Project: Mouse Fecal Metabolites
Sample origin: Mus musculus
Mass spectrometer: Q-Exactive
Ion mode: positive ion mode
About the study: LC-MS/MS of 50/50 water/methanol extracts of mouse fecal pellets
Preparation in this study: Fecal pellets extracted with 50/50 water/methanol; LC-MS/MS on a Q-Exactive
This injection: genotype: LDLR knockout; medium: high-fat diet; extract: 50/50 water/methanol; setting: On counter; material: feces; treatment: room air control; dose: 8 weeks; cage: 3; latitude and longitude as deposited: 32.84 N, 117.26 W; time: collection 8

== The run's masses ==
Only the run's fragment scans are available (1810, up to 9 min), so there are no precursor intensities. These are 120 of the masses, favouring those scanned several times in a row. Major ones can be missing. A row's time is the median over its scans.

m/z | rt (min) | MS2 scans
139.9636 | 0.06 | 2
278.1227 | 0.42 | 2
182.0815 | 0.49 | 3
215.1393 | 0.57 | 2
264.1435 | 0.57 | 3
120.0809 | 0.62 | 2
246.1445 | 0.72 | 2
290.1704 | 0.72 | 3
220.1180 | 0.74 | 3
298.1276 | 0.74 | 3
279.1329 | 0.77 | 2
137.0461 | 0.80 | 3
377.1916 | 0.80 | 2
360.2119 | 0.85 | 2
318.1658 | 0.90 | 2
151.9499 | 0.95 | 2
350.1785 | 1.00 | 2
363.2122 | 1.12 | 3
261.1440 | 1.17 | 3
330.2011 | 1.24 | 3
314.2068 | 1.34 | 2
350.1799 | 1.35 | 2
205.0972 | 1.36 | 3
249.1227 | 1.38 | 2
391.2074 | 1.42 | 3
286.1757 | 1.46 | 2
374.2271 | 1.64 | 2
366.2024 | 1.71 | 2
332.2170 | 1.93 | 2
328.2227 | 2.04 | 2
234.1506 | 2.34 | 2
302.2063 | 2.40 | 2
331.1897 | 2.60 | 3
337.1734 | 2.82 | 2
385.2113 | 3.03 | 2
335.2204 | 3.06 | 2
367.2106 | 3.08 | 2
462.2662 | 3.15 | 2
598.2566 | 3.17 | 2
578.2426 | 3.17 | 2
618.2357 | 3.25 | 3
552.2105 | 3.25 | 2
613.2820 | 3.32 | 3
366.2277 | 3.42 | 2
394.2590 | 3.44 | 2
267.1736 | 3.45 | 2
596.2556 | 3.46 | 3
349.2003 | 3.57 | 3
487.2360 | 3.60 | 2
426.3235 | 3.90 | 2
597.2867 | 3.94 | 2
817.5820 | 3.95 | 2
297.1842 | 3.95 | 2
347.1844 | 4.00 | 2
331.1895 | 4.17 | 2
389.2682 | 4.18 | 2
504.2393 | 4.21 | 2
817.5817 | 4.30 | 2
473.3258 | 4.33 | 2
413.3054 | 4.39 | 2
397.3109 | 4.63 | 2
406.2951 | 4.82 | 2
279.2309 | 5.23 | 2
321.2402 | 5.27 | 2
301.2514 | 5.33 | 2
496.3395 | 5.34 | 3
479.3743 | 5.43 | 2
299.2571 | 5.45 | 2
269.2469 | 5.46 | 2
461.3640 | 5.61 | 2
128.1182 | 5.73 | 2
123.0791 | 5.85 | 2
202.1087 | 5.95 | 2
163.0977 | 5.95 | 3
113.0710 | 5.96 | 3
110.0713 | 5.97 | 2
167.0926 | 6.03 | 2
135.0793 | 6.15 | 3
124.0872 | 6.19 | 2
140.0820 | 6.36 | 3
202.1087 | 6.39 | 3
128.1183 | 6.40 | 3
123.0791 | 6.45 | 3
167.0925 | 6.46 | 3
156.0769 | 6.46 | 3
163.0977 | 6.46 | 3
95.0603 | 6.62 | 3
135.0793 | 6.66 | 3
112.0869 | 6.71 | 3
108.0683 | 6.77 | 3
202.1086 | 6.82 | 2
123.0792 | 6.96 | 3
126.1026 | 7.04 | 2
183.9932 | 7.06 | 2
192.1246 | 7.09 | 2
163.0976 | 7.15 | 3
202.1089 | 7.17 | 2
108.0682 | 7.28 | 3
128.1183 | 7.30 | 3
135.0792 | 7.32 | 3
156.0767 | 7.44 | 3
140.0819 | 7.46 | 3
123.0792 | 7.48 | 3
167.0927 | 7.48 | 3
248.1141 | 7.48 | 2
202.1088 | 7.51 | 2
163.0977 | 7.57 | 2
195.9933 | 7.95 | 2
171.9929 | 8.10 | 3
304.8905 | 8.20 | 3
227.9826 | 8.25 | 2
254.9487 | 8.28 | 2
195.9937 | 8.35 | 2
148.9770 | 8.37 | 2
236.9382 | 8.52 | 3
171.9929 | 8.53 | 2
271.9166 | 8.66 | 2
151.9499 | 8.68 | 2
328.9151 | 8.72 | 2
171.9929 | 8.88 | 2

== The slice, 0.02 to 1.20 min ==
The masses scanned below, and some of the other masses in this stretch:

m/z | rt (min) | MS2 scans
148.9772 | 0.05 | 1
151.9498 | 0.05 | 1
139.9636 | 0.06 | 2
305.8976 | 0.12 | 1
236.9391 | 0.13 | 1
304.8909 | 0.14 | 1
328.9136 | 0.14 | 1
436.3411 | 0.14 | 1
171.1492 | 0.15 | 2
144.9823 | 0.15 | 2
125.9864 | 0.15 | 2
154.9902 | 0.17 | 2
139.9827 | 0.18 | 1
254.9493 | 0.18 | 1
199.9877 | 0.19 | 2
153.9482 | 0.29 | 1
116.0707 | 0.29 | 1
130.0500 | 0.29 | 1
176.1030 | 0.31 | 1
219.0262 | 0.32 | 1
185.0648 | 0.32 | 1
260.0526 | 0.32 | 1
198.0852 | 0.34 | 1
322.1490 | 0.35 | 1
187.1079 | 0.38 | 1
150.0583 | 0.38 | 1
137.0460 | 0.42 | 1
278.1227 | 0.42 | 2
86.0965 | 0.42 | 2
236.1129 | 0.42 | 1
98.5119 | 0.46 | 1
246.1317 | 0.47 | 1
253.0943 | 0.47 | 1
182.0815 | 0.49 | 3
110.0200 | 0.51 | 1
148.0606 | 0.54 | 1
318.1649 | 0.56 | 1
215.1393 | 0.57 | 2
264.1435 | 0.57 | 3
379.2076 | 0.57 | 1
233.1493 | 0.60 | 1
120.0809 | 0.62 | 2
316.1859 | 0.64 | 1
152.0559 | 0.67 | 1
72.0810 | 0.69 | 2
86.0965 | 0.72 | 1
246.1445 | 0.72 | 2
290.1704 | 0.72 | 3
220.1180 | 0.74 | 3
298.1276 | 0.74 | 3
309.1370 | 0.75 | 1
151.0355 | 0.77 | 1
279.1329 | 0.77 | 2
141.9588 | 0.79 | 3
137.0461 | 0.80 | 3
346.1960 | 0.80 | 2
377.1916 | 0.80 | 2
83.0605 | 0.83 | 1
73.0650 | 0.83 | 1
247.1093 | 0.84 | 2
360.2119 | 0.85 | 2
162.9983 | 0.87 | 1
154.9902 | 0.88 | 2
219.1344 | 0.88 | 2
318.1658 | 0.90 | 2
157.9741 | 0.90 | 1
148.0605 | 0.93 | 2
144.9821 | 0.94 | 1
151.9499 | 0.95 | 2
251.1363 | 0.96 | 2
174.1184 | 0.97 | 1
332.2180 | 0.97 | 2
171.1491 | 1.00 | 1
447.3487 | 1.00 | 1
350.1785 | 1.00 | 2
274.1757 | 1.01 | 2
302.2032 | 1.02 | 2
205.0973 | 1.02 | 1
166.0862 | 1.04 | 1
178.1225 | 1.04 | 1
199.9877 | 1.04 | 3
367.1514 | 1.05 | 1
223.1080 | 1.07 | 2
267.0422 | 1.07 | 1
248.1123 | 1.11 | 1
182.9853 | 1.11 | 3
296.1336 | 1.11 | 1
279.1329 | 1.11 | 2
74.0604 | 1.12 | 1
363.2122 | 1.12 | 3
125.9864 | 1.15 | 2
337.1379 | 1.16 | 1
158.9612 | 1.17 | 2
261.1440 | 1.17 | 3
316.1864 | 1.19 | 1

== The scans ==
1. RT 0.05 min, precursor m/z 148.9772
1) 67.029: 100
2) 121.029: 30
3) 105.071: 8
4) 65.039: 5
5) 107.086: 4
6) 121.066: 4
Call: Unassigned.

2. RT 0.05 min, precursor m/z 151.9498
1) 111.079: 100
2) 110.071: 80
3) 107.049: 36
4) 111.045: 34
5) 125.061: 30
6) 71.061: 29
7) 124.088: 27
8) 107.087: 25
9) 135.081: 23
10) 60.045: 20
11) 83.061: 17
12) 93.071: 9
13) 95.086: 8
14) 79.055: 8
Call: Likely inorganic or metal-containing ion. This scan alone may not settle the call.

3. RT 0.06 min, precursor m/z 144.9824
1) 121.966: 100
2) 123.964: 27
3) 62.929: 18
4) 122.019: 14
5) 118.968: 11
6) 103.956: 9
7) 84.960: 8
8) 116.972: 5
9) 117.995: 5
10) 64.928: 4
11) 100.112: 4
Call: Likely inorganic or metal-containing ion.

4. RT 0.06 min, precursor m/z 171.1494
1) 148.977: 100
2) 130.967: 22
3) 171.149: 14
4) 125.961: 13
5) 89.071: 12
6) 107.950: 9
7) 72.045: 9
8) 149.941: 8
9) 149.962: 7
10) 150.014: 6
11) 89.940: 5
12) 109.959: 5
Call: Ion formula C9H19N2O+; adduct and structure open. This scan alone may not settle the call. Much of the strong signal is not assigned to this ion.

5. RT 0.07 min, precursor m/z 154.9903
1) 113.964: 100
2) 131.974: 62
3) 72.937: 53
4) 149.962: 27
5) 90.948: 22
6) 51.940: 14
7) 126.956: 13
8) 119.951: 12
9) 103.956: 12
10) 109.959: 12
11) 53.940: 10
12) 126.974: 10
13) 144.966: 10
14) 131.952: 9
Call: Likely inorganic or metal-containing ion.

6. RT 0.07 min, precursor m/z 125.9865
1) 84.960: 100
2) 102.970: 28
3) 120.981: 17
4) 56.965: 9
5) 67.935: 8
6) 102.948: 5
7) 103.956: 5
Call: Probably not a sample metabolite as such: calcium adduct ion, CaC3H4NO2+.

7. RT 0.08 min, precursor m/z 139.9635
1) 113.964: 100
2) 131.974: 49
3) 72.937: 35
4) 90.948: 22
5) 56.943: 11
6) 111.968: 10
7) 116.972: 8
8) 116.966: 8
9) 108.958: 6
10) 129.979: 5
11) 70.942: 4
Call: Likely inorganic or metal-containing ion.

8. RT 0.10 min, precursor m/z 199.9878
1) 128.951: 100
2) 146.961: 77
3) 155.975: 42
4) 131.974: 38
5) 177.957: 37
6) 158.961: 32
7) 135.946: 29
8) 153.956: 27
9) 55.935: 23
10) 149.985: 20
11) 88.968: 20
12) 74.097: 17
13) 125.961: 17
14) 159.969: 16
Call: Likely inorganic or metal-containing ion.

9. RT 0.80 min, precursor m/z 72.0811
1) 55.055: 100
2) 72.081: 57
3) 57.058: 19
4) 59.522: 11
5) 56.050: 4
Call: Tentative composition C4H10N+. May be an in-source fragment.
Peaks: 55.055 C4H7+ | 56.050 C3H6N+ | 72.081 precursor

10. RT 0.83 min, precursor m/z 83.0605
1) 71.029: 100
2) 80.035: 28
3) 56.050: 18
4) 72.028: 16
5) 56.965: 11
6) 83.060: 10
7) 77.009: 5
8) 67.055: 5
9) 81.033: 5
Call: Ion formula C4H7N2+; adduct and structure open. May be an in-source fragment. Much of the strong signal is not assigned to this ion.

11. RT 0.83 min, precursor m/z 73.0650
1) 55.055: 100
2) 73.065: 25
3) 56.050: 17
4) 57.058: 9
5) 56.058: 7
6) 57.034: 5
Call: C4H9O+; most likely C4H8O as [M+H]+. No structure assigned.
Peaks: 55.055 C4H7+ | 57.034 C3H5O+ | 73.065 precursor
Candidates for C4H8O [M+H]+, with the chance of each: 39% 2-methylpropanal, CC(C)C=O | 11% Butanone, CCC(C)=O | 50% something else

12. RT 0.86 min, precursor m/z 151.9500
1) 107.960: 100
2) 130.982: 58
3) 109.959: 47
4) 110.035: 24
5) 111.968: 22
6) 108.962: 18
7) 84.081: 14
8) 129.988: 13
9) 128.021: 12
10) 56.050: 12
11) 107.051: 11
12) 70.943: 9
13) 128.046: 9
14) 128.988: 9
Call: Likely inorganic or metal-containing ion. This scan alone may not settle the call.

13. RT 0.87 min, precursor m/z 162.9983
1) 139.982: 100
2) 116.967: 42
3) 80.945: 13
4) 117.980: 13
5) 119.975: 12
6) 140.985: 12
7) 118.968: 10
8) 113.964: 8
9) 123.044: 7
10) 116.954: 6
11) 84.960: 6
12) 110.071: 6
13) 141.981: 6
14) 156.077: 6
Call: Likely inorganic or metal-containing ion.

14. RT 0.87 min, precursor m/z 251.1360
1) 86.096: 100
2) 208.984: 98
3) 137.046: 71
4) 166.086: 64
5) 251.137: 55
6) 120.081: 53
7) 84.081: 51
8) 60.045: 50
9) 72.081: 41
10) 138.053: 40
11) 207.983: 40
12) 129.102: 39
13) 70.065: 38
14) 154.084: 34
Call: C11H20N2NaO3+; most likely C11H20N2O3 as [M+Na]+. No structure assigned. Class: Carboxylic acids and derivatives.
Peaks: 60.045 C2H6NO+ | 70.065 C4H8N+ | 72.081 C4H10N+ | 84.081 C5H10N+ | 86.096 C5H12N+ | 120.081 C8H10N+ | 129.102 C6H13N2O+ | 138.053 C5H9NNaO2+ | 154.084 C6H13NNaO2+ | 166.086 C9H12NO2+ | 251.137 precursor

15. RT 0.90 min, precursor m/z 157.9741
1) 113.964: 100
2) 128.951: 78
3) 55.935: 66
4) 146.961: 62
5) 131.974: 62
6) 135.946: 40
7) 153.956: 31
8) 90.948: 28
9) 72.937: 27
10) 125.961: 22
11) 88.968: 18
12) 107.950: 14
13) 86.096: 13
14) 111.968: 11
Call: Likely inorganic or metal-containing ion.

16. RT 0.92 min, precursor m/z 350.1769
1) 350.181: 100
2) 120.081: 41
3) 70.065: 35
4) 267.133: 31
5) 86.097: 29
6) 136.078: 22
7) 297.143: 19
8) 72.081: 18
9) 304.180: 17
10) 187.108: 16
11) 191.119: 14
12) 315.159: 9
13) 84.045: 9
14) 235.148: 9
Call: Low-mass fragments fit 120.081 C8H10N+, 84.045 C4H6NO+, 72.081 C4H10N+, 70.065 C4H8N+. Often a marker: 120.081 (phenylalanine immonium), 84.045 (glutamate or glutamine fragment), 70.065 (proline immonium); isomers are possible.

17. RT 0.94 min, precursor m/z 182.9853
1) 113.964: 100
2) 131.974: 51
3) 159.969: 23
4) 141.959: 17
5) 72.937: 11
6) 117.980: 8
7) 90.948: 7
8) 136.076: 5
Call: Likely inorganic or metal-containing ion.

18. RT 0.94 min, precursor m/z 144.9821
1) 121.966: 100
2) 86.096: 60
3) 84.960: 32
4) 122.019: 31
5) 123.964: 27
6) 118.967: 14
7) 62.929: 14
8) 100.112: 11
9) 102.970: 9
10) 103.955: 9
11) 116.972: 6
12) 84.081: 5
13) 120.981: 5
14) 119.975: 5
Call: Likely inorganic or metal-containing ion.

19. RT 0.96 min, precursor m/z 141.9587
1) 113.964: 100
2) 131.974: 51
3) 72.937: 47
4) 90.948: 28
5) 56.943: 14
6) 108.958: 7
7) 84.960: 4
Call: Likely inorganic or metal-containing ion.

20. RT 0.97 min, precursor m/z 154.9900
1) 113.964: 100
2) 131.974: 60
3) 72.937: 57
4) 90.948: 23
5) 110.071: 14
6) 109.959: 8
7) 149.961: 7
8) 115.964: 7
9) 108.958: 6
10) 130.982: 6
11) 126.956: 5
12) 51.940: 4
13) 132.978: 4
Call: Likely inorganic or metal-containing ion.

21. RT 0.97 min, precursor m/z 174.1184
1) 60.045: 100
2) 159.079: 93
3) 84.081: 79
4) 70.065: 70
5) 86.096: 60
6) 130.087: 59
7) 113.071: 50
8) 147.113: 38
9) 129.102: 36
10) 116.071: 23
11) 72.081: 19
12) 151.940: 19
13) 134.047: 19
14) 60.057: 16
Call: Unassigned.

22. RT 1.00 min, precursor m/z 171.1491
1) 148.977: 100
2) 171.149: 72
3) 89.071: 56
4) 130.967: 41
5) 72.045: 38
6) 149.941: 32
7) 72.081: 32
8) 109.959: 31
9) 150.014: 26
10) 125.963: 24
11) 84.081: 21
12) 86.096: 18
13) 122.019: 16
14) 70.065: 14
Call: Ion formula C9H19N2O+; adduct and structure open. This scan alone may not settle the call. Much of the strong signal is not assigned to this ion.

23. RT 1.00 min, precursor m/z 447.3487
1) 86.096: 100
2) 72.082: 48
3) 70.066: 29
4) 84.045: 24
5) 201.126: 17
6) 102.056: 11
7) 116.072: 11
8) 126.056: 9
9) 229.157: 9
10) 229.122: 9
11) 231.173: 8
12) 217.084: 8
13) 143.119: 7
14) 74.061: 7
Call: Low-mass fragments fit 102.056 C4H8NO2+, 86.096 C5H12N+, 74.061 C3H8NO+, 72.082 C4H10N+, 70.066 C4H8N+. Often a marker: 86.096 (leucine or isoleucine immonium), 70.066 (proline immonium); isomers are possible.

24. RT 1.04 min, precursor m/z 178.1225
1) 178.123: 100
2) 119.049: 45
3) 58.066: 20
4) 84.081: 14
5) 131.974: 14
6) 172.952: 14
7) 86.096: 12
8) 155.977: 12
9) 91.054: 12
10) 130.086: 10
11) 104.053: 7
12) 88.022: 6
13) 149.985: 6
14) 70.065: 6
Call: C11H16NO+; most likely C11H15NO as [M+H]+. No structure assigned.
Peaks: 58.066 C3H8N+ | 70.065 C4H8N+ | 84.081 C5H10N+ | 86.096 C5H12N+ | 91.054 C7H7+ | 119.049 C8H7O+ | 178.123 precursor

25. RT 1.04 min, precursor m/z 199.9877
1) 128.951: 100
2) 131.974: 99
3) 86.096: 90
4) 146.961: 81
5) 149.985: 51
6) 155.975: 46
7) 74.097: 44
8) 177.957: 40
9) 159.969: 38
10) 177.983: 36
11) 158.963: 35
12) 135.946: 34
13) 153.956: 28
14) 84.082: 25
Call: Probably not a sample metabolite as such: iron adduct ion, FeC5H8N2O3+.

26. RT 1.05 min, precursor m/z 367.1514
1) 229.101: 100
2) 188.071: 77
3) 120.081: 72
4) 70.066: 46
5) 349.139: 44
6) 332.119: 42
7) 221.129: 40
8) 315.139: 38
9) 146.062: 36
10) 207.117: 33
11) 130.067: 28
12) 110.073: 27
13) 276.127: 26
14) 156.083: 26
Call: C17H23N2O7+; most likely C17H22N2O7 as [M+H]+. No structure assigned.

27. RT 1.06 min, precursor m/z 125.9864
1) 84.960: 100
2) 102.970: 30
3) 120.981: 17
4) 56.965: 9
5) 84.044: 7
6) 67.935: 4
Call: Probably not a sample metabolite as such: calcium adduct ion, CaC3H4NO2+.

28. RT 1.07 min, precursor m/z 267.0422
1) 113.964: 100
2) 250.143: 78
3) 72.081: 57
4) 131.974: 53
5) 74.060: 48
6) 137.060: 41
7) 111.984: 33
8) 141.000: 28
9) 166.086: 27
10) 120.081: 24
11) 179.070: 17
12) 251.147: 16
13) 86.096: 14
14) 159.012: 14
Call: Probably not a sample metabolite as such: iron adduct ion, FeC10H15N2O3+.

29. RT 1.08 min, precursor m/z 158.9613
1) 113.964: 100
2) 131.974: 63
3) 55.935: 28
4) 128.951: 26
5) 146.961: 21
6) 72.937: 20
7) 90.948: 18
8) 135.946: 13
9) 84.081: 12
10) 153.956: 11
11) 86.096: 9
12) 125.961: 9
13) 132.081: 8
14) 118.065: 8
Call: Likely salt cluster ion.

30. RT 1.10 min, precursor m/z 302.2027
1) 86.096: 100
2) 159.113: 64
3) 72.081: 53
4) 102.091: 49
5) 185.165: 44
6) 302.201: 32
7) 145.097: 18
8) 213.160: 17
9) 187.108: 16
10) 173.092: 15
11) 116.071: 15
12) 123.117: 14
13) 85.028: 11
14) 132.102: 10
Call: Low-mass fragments fit 86.096 C5H12N+, 85.028 C4H5O2+, 72.081 C4H10N+. Often a marker: 86.096 (leucine or isoleucine immonium); isomers are possible.

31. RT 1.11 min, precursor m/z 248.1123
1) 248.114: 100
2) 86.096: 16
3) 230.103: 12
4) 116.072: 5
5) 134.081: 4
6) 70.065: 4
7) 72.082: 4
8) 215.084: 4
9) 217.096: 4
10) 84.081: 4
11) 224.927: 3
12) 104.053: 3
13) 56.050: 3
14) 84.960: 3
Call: C11H14N5O2+; most likely C11H13N5O2 as [M+H]+. No structure assigned.

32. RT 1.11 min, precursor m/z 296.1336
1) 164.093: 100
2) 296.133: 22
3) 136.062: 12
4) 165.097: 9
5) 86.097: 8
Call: Tentatively N6,N6-Dimethyladenosine, CN(C)c1ncnc2c1ncn2C1OC(CO)C(O)C1O or a related isomer (C12H17N5O4, [M+H]+).
Peaks: 86.097 C5H12N+ | 136.062 C5H6N5+ | 164.093 C7H10N5+ | 296.133 precursor

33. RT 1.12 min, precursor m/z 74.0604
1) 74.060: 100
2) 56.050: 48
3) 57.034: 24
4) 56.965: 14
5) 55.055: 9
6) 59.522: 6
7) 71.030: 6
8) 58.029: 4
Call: C3H8NO+; most likely C3H7NO as [M+H]+. No structure assigned.
Peaks: 56.050 C3H6N+ | 57.034 C3H5O+ | 58.029 C2H4NO+ | 74.060 precursor
Candidates for C3H7NO [M+H]+, with the chance of each: 26% Aminoacetone, CC(=O)CN | 4% Propanamide, CCC(N)=O | 3% 3-Aminopropanal, NCCC=O | 67% something else

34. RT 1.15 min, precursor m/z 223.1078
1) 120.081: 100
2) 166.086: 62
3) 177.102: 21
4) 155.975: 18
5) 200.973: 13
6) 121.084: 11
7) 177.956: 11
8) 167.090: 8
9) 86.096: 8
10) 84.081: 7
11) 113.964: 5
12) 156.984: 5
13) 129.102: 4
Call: [M+H]+ of C11H14N2O3; probably Glycyl-phenylalanine, NCC(=O)NC(Cc1ccccc1)C(=O)O or a near isomer.
Peaks: 84.081 C5H10N+ | 86.096 C5H12N+ | 120.081 C8H10N+ | 166.086 C9H12NO2+ | 177.102 C10H13N2O+

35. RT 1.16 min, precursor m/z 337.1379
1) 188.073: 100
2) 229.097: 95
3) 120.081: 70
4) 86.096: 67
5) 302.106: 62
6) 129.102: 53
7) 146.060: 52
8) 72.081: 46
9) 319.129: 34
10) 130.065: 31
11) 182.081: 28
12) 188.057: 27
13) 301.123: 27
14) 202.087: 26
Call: C16H21N2O6+; most likely C16H20N2O6 as [M+H]+. No structure assigned. This scan alone may not settle the call.
Peaks: 72.081 C4H10N+ | 86.096 C5H12N+ | 120.081 C8H10N+ | 129.102 C6H13N2O+ | 130.065 C9H8N+ | 146.060 C9H8NO+ | 182.081 C9H12NO3+ | 202.087 C12H12NO2+ | 229.097 C13H13N2O2+ | 319.129 C16H19N2O5+
Candidates for C16H20N2O6 [M+H]+, with the chance of each: 7% NC(Cc1cn(C2OCC(O)C(O)C2O)c2ccccc12)C(=O)O | 6% NC(Cc1c(C2OCC(O)C(O)C2O)[nH]c2ccccc12)C(=O)O | 4% NC(Cc1cn(C2OC(CO)C(O)C2O)c2ccccc12)C(=O)O (in silico) | 4% O=C(O)C1Cc2c([nH]c3ccccc23)C(C(O)C(O)C(O)CO)N1 | 79% something else

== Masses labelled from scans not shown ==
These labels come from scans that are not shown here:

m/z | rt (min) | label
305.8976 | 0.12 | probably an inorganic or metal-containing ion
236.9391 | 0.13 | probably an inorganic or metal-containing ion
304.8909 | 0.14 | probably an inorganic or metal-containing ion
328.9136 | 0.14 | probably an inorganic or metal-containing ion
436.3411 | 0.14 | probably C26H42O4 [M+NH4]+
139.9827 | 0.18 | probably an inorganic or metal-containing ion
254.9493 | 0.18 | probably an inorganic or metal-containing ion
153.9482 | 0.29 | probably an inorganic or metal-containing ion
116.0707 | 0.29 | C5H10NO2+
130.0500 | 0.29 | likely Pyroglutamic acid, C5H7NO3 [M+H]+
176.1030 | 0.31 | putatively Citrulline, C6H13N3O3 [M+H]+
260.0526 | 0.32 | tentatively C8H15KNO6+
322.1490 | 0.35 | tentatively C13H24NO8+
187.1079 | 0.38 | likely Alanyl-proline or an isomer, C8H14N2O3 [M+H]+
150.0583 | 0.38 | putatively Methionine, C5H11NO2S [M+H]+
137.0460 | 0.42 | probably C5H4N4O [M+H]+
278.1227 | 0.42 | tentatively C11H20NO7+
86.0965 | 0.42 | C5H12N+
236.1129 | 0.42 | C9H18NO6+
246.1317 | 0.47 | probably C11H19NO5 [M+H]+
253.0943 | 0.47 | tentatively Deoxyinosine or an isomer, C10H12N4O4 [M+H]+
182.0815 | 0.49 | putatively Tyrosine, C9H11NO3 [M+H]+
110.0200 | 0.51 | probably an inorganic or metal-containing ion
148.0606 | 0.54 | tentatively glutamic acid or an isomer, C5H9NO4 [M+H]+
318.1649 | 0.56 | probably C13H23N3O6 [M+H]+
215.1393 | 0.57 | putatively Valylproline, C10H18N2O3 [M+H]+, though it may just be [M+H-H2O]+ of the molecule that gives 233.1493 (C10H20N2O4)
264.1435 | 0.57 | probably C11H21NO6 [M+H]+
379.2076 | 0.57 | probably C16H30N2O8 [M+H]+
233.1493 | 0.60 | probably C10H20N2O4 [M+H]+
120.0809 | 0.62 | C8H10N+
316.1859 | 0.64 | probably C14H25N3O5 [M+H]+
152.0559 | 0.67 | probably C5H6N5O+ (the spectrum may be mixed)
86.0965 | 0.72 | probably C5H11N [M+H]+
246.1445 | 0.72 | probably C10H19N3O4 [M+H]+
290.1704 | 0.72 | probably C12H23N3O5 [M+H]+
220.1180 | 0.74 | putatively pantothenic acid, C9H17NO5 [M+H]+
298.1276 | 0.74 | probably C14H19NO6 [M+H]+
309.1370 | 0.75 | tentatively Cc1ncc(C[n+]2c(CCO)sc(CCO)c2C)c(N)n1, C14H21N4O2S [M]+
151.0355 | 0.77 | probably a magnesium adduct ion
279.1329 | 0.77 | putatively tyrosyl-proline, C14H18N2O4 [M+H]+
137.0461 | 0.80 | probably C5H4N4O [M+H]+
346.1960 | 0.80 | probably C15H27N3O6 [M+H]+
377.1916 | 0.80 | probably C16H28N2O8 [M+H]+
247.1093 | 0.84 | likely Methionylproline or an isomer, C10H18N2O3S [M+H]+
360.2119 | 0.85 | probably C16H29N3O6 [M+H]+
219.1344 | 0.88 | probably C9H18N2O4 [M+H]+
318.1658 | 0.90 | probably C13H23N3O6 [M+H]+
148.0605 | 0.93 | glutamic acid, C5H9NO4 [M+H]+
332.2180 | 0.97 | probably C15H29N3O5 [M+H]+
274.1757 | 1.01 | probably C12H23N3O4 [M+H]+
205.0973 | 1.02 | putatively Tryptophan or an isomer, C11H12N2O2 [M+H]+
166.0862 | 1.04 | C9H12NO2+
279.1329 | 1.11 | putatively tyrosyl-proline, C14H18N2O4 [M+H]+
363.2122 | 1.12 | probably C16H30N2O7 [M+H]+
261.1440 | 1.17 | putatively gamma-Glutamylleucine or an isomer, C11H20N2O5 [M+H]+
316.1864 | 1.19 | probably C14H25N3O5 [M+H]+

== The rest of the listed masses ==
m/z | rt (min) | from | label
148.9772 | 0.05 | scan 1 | unlabelled
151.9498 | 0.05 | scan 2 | probably an inorganic or metal-containing ion
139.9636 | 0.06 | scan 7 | probably an inorganic or metal-containing ion
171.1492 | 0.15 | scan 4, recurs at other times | probably C9H19N2O+ (the spectrum may be mixed) (perhaps background, or a peak's tail)
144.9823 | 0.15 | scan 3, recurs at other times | probably an inorganic or metal-containing ion (perhaps background, or a peak's tail)
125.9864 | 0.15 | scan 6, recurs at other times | probably a calcium adduct ion (perhaps background, or a peak's tail)
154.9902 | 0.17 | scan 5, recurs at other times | probably an inorganic or metal-containing ion (perhaps background, or a peak's tail)
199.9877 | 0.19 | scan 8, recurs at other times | probably an inorganic or metal-containing ion (perhaps background, or a peak's tail)
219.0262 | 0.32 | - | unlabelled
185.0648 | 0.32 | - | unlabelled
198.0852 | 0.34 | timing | probably [M+Na]+ of the molecule that gives 176.1030 (putatively Citrulline)
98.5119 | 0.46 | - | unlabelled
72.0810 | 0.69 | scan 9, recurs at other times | tentatively C4H10N+ (perhaps background, or a peak's tail)
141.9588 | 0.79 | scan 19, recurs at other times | probably an inorganic or metal-containing ion (perhaps background, or a peak's tail)
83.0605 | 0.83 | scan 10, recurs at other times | probably C4H7N2+ (the spectrum may be mixed) (perhaps background, or a peak's tail)
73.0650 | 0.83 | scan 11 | probably C4H8O [M+H]+
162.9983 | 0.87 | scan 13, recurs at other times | probably an inorganic or metal-containing ion (perhaps background, or a peak's tail)
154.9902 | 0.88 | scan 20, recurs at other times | probably an inorganic or metal-containing ion (perhaps background, or a peak's tail)
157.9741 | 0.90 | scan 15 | probably an inorganic or metal-containing ion
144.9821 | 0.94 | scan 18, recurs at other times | probably an inorganic or metal-containing ion (perhaps background, or a peak's tail)
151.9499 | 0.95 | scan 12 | probably an inorganic or metal-containing ion
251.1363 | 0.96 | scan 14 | probably C11H20N2O3 [M+Na]+
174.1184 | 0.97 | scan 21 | unlabelled
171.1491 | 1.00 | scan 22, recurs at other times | probably C9H19N2O+ (the spectrum may be mixed) (perhaps background, or a peak's tail)
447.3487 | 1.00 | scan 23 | unlabelled
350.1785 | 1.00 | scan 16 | unlabelled
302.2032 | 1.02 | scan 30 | unlabelled
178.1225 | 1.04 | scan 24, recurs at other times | probably C11H15NO [M+H]+ (perhaps background, or a peak's tail)
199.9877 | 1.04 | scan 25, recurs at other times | probably an iron adduct ion (perhaps background, or a peak's tail)
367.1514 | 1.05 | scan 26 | probably C17H22N2O7 [M+H]+
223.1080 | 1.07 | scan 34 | likely Glycyl-phenylalanine or an isomer, C11H14N2O3 [M+H]+
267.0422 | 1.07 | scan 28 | probably an iron adduct ion
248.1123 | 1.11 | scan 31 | probably C11H13N5O2 [M+H]+
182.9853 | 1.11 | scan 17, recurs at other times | probably an inorganic or metal-containing ion (perhaps background, or a peak's tail)
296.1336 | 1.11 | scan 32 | tentatively N6,N6-Dimethyladenosine or an isomer, C12H17N5O4 [M+H]+
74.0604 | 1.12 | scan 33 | probably C3H7NO [M+H]+
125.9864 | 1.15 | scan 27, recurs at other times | probably a calcium adduct ion (perhaps background, or a peak's tail)
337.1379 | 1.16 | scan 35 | probably C16H20N2O6 [M+H]+
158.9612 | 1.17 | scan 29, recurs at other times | probably a salt cluster ion (perhaps background, or a peak's tail)

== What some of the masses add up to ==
- At 0.31 min, 2 masses probably come from one molecule, putatively Citrulline (C6H13N3O3): 176.1030 [M+H]+ and 198.0852 [M+Na]+.